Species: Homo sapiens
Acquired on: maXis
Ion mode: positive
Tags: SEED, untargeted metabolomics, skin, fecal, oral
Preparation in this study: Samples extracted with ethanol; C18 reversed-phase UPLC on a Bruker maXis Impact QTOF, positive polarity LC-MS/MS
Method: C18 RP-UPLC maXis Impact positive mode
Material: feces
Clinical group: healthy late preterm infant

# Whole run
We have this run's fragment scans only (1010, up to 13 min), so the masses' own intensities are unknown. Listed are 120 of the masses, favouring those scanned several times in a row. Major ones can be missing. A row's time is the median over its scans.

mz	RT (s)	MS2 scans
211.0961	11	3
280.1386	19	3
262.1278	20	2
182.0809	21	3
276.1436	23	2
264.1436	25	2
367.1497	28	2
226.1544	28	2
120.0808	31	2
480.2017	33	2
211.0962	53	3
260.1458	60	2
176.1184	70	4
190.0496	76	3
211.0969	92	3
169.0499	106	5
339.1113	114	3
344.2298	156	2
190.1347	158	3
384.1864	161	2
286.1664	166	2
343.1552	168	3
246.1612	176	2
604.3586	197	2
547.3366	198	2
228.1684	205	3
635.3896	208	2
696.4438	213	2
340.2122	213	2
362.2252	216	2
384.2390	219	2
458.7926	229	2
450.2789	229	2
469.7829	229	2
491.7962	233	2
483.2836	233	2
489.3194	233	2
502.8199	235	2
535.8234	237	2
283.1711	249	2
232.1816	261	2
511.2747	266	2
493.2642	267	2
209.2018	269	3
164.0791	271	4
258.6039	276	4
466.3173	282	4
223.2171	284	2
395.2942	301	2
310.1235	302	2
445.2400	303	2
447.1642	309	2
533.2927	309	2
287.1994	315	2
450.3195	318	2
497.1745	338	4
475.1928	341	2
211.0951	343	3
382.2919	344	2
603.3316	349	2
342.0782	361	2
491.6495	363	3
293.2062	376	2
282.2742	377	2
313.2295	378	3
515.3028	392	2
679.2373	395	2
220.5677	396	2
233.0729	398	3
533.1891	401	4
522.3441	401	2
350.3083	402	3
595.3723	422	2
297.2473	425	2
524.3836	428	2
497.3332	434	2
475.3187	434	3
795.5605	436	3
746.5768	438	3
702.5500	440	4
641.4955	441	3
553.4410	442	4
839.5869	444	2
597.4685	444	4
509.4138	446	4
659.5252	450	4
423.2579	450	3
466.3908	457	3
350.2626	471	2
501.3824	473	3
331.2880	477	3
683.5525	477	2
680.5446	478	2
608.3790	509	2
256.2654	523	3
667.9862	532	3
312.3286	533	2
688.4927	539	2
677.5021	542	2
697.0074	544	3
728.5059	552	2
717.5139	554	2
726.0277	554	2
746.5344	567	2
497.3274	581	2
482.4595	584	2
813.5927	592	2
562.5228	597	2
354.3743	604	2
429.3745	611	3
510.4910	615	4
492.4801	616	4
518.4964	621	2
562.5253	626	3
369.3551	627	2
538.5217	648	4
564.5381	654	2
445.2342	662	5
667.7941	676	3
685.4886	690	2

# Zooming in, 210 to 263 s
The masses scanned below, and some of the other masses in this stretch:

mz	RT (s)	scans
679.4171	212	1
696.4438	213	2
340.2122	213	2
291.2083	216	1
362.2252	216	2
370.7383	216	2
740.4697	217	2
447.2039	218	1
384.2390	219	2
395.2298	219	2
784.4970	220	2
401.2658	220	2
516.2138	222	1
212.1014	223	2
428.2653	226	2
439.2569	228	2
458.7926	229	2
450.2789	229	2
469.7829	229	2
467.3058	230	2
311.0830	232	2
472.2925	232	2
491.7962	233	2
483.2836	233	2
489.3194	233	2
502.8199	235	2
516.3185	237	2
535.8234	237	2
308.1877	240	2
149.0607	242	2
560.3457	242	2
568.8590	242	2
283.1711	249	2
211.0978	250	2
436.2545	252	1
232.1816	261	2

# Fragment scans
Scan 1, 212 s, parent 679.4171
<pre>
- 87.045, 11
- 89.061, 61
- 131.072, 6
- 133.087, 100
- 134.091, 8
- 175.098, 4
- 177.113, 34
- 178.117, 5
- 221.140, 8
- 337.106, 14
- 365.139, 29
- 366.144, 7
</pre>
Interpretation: Fragments: 177.113 C8H17O4+, 133.087 C6H13O3+, 89.061 C4H9O2+. [M+H]+ of C30H62O16; best candidate, uncertain: HO-PEG15-OH, OCCOCCOCCOCCOCCOCCOCCOCCOCCOCCOCCOCCOCCOCCOCCO. Estimated probability 0.61.
Chance of each structure for C30H62O16 [M+H]+:
- HO-PEG15-OH, OCCOCCOCCOCCOCCOCCOCCOCCOCCOCCOCCOCCOCCOCCOCCO 0.61
- none of these 0.39

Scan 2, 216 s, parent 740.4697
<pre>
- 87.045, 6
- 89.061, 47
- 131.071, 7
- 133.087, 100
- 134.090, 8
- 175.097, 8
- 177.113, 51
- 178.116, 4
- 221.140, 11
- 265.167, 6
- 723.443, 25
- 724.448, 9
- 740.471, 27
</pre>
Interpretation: [M+NH4]+ of C32H66O17; best candidate, uncertain: HO-PEG16-OH, OCCOCCOCCOCCOCCOCCOCCOCCOCCOCCOCCOCCOCCOCCOCCOCCO. Estimated probability 0.69. Likely class: Organooxygen compounds.
Chance of each structure for C32H66O17 [M+NH4]+:
- HO-PEG16-OH, OCCOCCOCCOCCOCCOCCOCCOCCOCCOCCOCCOCCOCCOCCOCCOCCO 0.69
- none of these 0.31

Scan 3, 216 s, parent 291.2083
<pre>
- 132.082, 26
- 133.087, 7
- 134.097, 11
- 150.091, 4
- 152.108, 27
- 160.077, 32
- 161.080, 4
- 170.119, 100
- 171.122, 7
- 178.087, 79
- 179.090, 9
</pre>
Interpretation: Tentative composition C17H27N2O2+. A better scan would help confirm this. Estimated probability 0.75.

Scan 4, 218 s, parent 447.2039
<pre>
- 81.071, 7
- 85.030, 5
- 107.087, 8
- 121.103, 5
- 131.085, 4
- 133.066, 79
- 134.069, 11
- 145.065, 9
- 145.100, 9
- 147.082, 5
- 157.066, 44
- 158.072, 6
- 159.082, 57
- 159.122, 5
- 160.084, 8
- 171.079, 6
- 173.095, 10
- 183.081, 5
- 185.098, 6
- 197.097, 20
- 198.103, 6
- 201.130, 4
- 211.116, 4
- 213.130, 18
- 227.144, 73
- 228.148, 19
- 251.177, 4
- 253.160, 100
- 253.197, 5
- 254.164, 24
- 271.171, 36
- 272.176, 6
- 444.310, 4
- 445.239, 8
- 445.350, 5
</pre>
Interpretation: Assigned product ions: 253.160 C18H21O+, 133.066 C9H9O+. Ion formula C24H31O8+; adduct and structure open. Estimated probability 0.91. Likely class: Steroids and steroid derivatives.

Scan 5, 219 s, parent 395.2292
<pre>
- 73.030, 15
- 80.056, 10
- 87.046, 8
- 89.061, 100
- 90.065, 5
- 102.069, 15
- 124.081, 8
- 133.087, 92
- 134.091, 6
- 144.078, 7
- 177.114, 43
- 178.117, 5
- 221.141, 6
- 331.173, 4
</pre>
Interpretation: Probably not a sample metabolite as such: magnesium adduct ion, MgC18H33N3O5+. Estimated probability 0.52.

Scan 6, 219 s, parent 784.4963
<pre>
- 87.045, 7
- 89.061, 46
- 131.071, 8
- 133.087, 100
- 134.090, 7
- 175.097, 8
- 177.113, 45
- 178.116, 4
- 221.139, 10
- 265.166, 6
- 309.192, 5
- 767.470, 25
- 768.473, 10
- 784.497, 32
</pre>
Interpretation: [M+NH4]+ of C34H70O18, probably HO-PEG17-OH, OCCOCCOCCOCCOCCOCCOCCOCCOCCOCCOCCOCCOCCOCCOCCOCCOCCO. Estimated probability 0.81.
Chance of each structure for C34H70O18 [M+NH4]+:
- HO-PEG17-OH, OCCOCCOCCOCCOCCOCCOCCOCCOCCOCCOCCOCCOCCOCCOCCOCCOCCO 0.81
- none of these 0.19

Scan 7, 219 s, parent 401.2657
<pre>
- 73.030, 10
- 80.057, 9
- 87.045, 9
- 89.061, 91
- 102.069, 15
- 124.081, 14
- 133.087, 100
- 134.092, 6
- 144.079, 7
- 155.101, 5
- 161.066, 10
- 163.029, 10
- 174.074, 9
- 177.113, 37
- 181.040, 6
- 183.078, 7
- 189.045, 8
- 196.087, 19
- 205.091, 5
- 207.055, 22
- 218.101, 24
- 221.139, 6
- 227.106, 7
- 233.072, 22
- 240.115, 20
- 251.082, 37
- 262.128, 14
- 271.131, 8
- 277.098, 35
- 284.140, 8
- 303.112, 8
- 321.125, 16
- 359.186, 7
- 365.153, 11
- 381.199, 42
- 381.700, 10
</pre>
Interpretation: Tentative composition C25H37O4+. A better scan would help confirm this. Estimated probability 0.67.

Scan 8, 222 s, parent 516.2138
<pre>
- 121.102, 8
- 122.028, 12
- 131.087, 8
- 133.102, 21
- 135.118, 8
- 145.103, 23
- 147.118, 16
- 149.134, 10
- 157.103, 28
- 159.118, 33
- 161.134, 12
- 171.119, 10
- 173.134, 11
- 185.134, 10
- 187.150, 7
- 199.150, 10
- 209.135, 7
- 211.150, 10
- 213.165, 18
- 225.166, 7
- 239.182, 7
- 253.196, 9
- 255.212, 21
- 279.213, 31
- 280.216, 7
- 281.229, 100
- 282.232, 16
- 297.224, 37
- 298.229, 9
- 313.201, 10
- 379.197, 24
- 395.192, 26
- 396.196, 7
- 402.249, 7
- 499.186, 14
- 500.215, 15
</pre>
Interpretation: Tentative composition C24H38NO7S2+. A better scan would help confirm this. Estimated probability 0.60.

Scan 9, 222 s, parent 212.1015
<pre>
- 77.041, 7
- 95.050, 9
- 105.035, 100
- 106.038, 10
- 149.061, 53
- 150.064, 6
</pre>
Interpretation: [M+H]+ of C11H14O4; best candidate, uncertain: 2-(2-Hydroxyethoxy)ethyl benzoate, O=C(OCCOCCO)c1ccccc1. What was isolated is the M+1 isotope of that ion. Estimated probability 0.58.

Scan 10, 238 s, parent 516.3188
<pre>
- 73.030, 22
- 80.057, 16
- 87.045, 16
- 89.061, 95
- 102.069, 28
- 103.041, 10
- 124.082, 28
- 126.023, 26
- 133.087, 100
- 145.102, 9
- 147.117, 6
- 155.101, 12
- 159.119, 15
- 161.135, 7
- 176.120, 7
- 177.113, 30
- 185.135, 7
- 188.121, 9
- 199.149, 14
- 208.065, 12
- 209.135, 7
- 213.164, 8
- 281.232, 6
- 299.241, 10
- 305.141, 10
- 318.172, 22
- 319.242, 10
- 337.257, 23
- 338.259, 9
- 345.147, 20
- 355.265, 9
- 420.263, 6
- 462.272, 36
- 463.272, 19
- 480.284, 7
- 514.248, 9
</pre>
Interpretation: Tentative composition C26H46NO9+. A better scan would help confirm this. Estimated probability 0.69.

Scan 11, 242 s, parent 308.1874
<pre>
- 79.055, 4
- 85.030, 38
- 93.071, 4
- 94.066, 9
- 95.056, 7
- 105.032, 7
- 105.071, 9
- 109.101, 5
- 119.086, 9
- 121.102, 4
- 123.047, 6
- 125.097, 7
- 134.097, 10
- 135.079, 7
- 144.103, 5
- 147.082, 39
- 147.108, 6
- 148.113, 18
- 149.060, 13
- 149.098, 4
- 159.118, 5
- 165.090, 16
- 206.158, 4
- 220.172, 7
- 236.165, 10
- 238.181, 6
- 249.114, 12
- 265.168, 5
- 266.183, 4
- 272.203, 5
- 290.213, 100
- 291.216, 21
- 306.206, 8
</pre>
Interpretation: Assigned product ions: 165.090 C10H13O2+, 148.113 C10H14N+, 147.082 C10H11O+, 85.030 C4H5O2+. Tentative composition C17H26NO4+. Estimated probability 0.54.

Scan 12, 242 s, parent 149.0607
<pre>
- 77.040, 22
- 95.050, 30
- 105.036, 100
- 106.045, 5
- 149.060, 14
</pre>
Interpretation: Tentative composition C9H9O2+. A better scan would help confirm this. Estimated probability 0.72.
Chance of each structure:
- 2-Hydroxyethyl benzoate, O=C(OCCO)c1ccccc1 as [M+H-H2O]+ 0.15
- Vinyl benzoate, C=COC(=O)c1ccccc1 as [M+H]+ 0.10
- none of these 0.75

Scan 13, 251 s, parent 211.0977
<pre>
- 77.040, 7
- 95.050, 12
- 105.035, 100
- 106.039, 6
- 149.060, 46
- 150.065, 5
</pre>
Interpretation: Fragments: 149.060 C9H9O2+, 105.035 C7H5O+, 95.050 C6H7O+, 77.040 C6H5+. [M+H]+ of C11H14O4, probably 2-(2-Hydroxyethoxy)ethyl benzoate, O=C(OCCOCCO)c1ccccc1. Estimated probability 0.75. Likely class: Benzene and substituted derivatives.
Chance of each structure for C11H14O4 [M+H]+:
- 2-(2-Hydroxyethoxy)ethyl benzoate, O=C(OCCOCCO)c1ccccc1 0.75
- none of these 0.25

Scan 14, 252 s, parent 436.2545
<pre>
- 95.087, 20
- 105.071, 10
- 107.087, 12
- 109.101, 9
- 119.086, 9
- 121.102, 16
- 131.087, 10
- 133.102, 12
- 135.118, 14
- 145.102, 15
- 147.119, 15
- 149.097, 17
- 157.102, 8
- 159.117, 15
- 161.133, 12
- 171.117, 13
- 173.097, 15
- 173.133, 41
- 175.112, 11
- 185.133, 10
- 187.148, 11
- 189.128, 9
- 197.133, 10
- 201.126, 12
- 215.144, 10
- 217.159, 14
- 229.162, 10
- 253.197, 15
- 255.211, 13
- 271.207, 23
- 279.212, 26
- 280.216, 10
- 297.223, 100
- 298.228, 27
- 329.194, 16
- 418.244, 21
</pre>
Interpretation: Fragment formulas: 418.244 C24H36NO3S+, 173.133 C13H17+, 149.097 C10H13O+, 95.087 C7H11+. Likely formula C24H37NO4S ([M+H]+, ion C24H38NO4S+). Estimated probability 0.92.

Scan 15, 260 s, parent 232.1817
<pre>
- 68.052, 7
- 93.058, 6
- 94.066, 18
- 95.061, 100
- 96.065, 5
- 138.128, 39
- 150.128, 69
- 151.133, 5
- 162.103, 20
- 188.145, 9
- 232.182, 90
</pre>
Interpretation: Likely formula C14H21N3 ([M+H]+, ion C14H22N3+). Estimated probability 0.88.

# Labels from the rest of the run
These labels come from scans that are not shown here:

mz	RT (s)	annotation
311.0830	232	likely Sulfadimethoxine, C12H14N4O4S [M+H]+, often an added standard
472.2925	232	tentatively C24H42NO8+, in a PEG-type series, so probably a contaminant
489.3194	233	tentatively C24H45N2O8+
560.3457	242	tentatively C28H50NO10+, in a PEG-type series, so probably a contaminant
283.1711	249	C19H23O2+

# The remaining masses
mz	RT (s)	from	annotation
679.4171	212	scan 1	tentatively HO-PEG15-OH, C30H62O16 [M+H]+, usually a lab contaminant
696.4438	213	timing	probably [M+NH4]+ of the molecule that gives 679.4171 (tentatively HO-PEG15-OH), usually a lab contaminant
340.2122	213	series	likely an ethoxylated polymer, in a series 44.026 Da apart in neutral mass
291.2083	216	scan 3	tentatively C17H27N2O2+
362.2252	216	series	likely an ethoxylated polymer, in a series 44.026 Da apart in neutral mass
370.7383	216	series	likely an ethoxylated polymer, in a series 44.026 Da apart in neutral mass
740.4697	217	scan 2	tentatively HO-PEG16-OH, C32H66O17 [M+NH4]+, usually a lab contaminant
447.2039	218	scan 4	C24H31O8+
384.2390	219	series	likely an ethoxylated polymer, in a series 44.026 Da apart in neutral mass
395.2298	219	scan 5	probably a magnesium adduct ion
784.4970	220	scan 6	likely HO-PEG17-OH, C34H70O18 [M+NH4]+, usually a lab contaminant
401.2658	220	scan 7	tentatively C25H37O4+
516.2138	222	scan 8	tentatively C24H38NO7S2+
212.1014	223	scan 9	perhaps an isotope peak of C11H15O4+
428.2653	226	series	likely an ethoxylated polymer, in a series 44.026 Da apart in neutral mass
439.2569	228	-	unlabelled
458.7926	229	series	likely an ethoxylated polymer, in a series 44.026 Da apart in neutral mass
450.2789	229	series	likely an ethoxylated polymer, in a series 44.026 Da apart in neutral mass
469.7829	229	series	likely an ethoxylated polymer, in a series 44.026 Da apart in neutral mass
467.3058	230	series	likely an ethoxylated polymer, in a series 44.026 Da apart in neutral mass
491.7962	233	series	likely an ethoxylated polymer, in a series 44.026 Da apart in neutral mass
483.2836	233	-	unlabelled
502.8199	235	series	likely an ethoxylated polymer, in a series 44.026 Da apart in neutral mass
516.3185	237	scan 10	tentatively C26H46NO9+, in a PEG-type series, so probably a contaminant
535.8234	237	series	likely an ethoxylated polymer, in a series 44.026 Da apart in neutral mass
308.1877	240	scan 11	tentatively C17H26NO4+
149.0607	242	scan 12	tentatively C9H9O2+
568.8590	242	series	likely an ethoxylated polymer, in a series 44.026 Da apart in neutral mass
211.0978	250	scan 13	likely 2-(2-Hydroxyethoxy)ethyl benzoate, C11H14O4 [M+H]+, usually a lab contaminant
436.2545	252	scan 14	probably C24H37NO4S [M+H]+
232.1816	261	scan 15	probably C14H21N3 [M+H]+

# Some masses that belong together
- At 212 s, 2 masses probably come from one molecule, tentatively HO-PEG15-OH (C30H62O16), usually a lab contaminant: 679.4171 [M+H]+ and 696.4438 [M+NH4]+.